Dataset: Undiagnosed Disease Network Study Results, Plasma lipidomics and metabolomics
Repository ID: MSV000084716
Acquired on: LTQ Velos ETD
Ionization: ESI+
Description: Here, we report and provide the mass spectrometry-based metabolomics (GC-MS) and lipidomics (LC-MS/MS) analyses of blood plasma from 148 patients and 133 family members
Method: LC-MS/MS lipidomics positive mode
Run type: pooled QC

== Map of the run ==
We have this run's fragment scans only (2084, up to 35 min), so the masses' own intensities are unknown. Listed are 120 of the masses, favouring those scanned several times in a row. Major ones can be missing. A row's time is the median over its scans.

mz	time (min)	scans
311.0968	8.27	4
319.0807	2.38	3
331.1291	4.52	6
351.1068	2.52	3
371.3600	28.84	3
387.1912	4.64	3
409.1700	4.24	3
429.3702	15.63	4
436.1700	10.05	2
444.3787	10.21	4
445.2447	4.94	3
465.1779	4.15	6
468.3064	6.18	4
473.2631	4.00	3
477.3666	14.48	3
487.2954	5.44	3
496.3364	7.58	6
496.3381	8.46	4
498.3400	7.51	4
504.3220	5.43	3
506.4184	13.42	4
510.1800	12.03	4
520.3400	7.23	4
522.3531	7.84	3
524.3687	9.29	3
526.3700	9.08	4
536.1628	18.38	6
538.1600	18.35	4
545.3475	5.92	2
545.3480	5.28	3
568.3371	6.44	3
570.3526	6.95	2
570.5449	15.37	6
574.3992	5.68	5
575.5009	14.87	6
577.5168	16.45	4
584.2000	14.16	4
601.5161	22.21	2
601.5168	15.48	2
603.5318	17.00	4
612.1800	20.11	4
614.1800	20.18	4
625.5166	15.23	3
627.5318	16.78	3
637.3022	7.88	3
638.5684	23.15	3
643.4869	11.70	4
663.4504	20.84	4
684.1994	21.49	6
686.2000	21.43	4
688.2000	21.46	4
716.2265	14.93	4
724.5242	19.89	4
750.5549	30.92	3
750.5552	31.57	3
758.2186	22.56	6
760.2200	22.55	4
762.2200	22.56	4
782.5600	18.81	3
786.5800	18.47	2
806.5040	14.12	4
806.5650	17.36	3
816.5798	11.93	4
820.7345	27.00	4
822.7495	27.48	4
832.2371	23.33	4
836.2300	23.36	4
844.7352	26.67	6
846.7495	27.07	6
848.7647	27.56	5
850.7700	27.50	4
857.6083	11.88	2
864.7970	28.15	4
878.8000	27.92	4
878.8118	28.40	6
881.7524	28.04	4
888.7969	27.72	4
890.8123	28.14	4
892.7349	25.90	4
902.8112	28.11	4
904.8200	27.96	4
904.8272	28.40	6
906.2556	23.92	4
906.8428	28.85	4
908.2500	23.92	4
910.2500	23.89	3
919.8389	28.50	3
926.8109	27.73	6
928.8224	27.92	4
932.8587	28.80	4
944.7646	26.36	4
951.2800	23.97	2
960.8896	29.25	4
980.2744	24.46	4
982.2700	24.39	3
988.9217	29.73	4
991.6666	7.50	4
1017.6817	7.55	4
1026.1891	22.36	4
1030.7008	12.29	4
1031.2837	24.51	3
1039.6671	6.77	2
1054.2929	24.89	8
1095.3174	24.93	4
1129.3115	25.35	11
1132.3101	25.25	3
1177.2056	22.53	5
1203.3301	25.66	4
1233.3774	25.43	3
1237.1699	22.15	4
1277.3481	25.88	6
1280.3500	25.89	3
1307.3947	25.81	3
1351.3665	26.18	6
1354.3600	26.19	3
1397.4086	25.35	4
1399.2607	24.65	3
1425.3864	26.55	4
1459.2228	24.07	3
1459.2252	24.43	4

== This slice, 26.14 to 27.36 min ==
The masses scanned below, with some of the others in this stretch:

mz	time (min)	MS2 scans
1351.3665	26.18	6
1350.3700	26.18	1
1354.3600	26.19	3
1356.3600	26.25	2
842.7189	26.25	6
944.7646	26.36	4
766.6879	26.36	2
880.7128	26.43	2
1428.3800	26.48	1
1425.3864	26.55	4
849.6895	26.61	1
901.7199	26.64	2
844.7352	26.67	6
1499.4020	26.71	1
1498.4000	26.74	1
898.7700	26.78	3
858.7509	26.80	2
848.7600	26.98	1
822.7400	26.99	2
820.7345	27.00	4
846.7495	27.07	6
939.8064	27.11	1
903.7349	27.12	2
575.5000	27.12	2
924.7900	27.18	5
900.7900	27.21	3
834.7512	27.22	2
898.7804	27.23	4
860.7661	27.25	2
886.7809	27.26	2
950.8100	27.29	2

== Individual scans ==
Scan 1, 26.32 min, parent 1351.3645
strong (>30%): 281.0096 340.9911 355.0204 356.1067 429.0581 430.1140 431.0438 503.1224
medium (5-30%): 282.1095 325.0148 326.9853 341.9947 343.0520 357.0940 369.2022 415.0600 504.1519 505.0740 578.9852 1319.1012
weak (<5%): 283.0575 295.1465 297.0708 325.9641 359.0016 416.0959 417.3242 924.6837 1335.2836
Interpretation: Likely siloxane background ion. This scan alone may not settle the call.

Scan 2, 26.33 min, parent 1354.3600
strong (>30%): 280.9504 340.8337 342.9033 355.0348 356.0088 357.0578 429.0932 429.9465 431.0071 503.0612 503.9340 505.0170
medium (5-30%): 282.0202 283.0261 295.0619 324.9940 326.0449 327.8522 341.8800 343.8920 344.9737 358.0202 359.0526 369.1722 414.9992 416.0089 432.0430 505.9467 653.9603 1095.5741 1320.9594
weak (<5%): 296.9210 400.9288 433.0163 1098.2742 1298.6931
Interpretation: Likely siloxane background ion. This scan alone may not settle the call.

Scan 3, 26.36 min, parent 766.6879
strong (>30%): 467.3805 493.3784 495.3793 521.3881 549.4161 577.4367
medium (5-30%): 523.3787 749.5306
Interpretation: Ion formula probably C47H92NO6+. Much of the strong signal is not assigned to this ion.

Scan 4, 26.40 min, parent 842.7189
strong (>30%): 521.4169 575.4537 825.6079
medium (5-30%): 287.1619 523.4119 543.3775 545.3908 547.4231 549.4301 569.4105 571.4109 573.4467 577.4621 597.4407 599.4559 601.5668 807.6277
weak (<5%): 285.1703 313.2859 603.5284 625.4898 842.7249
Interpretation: Peaks explained: 573.4467 C36H61O5+, 521.4169 C32H57O5+, 287.1619 C18H23O3+. Ion formula probably C53H96NO6+.

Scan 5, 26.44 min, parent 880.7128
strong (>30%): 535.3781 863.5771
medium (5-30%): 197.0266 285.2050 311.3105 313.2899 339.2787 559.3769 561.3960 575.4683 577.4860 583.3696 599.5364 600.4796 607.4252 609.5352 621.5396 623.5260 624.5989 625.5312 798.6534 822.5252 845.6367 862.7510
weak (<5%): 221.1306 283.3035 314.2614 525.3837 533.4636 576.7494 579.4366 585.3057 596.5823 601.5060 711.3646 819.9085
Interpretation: Ion formula probably C52H99NO7P+. This scan alone may not settle the call.

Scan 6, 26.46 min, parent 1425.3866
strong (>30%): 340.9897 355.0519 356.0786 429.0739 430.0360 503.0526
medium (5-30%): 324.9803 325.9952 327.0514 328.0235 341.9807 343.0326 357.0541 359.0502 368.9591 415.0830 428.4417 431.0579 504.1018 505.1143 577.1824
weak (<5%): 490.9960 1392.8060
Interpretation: Likely siloxane background ion. This scan alone may not settle the call.

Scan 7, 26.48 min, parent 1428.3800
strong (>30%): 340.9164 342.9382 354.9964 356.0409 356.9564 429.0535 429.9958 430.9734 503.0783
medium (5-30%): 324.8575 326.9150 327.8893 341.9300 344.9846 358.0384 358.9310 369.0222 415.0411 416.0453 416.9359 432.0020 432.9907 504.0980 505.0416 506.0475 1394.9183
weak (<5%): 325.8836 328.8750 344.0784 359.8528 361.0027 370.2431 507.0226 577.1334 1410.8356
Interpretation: Likely siloxane background ion. This scan alone may not settle the call.

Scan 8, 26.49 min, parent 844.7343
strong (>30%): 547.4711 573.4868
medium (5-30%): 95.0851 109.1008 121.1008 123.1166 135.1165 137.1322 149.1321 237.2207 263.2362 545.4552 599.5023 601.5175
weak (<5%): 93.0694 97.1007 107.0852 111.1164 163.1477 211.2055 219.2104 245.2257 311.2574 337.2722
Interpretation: Assigned product ions: 599.5023 C39H67O4+, 573.4868 C37H65O4+, 547.4711 C35H63O4+, 95.0851 C7H11+. Level 3: TG 50:4 | C53H94O6 | [M+NH4]+.

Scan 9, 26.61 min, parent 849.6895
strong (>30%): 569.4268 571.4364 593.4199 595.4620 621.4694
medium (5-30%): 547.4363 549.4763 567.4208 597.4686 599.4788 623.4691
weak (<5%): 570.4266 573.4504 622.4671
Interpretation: Elutes with scan 8, and the two masses fit one molecule, C53H94O6, as [M+NH4]+ there and [M+Na]+ here. So this ion is probably C53H94NaO6+.

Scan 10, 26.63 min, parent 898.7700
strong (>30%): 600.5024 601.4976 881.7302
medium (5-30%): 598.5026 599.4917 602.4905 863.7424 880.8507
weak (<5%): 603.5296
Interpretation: Composition C57H102NO6+; not identified further. The selected precursor is its M+2 isotope peak.

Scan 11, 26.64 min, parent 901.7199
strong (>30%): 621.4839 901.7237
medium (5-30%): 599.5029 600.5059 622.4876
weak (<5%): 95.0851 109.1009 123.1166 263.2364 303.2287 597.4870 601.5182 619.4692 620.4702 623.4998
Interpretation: Assigned ions: 601.5182 C39H69O4+, 599.5029 C39H67O4+, 263.2364 C18H31O+. Ion formula probably C57H98NaO6+.

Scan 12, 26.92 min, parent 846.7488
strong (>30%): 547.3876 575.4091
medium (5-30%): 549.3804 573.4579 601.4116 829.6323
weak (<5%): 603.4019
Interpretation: Ion formula probably C53H100NO6+. This scan alone may not settle the call. Much of the strong signal is not assigned to this ion.

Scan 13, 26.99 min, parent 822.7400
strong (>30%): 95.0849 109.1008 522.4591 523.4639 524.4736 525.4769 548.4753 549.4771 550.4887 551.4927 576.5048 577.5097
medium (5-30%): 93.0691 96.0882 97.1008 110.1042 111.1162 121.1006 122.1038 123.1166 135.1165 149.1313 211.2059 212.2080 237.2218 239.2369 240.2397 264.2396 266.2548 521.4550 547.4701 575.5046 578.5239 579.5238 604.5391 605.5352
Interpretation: Ion formula probably C51H98NO6+. The selected precursor is its M+2 isotope peak.

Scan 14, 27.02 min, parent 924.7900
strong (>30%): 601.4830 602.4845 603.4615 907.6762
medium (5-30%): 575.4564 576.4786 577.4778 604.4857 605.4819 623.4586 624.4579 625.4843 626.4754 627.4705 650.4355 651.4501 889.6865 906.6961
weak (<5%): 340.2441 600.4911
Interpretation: Composition C59H104NO6+; not identified further. The selected precursor is its M+2 isotope peak.

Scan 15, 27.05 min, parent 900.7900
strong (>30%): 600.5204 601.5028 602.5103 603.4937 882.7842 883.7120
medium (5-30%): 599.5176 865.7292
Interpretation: Neutral losses: H2O to 882.7842. Ion formula probably C57H104NO6+. Class: Glycerolipids. The selected precursor is its M+2 isotope peak.

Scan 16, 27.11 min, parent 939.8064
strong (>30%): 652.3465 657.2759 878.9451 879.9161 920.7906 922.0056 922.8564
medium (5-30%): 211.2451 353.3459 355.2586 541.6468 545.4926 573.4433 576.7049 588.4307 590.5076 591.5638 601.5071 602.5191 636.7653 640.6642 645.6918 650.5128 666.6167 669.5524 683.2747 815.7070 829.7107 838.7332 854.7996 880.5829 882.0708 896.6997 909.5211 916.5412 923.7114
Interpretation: Ion formula probably C59H107N2O6+. Another ion of the same compound would help confirm this.

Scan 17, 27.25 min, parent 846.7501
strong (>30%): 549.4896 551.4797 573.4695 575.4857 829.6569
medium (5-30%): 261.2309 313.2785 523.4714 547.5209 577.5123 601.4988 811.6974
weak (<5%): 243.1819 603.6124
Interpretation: Ion formula probably C53H100NO6+.

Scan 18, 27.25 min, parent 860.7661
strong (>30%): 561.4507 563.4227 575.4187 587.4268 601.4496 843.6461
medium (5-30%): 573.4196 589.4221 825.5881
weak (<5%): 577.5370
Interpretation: Ion formula probably C54H102NO6+. Much of the strong signal is not assigned to this ion.

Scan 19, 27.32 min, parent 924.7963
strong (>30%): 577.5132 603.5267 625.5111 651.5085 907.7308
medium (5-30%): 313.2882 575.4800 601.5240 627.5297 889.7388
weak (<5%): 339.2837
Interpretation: Fragment formulas: 627.5297 C41H71O4+, 313.2882 C23H37+. Ion formula probably C59H106NO6+. Much of the strong signal is not assigned to this ion.

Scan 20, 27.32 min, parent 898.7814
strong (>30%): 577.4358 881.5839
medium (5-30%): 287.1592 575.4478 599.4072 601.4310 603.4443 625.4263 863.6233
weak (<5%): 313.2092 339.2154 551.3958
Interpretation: Ion formula probably C57H104NO6+. Much of the strong signal is not assigned to this ion.

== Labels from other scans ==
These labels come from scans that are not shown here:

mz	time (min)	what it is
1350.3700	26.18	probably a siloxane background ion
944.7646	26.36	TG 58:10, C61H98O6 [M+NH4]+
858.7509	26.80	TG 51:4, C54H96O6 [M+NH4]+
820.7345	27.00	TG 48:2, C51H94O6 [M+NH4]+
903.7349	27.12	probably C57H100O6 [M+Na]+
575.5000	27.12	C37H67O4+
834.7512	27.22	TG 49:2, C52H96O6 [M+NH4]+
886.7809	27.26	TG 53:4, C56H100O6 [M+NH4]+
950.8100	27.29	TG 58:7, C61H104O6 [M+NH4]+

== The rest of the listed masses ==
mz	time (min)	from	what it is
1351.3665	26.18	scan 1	probably a siloxane background ion
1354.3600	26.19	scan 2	probably a siloxane background ion
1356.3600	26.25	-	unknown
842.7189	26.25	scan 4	tentatively C53H96NO6+
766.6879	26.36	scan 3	tentatively C47H92NO6+ (the spectrum may be mixed)
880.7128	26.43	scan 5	tentatively C52H99NO7P+
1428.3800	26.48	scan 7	probably a siloxane background ion
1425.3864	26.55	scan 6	probably a siloxane background ion
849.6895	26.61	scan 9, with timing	probably [M+Na]+ of the molecule that gives 844.7352 (TG 50:4)
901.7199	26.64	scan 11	tentatively C57H98NaO6+
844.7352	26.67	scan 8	TG 50:4, C53H94O6 [M+NH4]+
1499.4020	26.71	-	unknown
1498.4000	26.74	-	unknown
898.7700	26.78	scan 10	perhaps an isotope peak of C57H102NO6+
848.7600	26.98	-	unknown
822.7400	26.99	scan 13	perhaps an isotope peak of C51H98NO6+
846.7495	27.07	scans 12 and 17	tentatively C53H100NO6+ (the spectrum may be mixed)
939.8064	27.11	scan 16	tentatively C59H107N2O6+
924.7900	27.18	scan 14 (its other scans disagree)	perhaps an isotope peak of C59H104NO6+
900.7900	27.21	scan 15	perhaps an isotope peak of C57H104NO6+
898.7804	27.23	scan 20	tentatively C57H104NO6+ (the spectrum may be mixed)
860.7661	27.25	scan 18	tentatively C54H102NO6+ (the spectrum may be mixed)

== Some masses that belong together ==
- At 26.67 min, 2 masses probably come from one molecule, TG 50:4 (C53H94O6): 844.7352 [M+NH4]+ and 849.6895 [M+Na]+.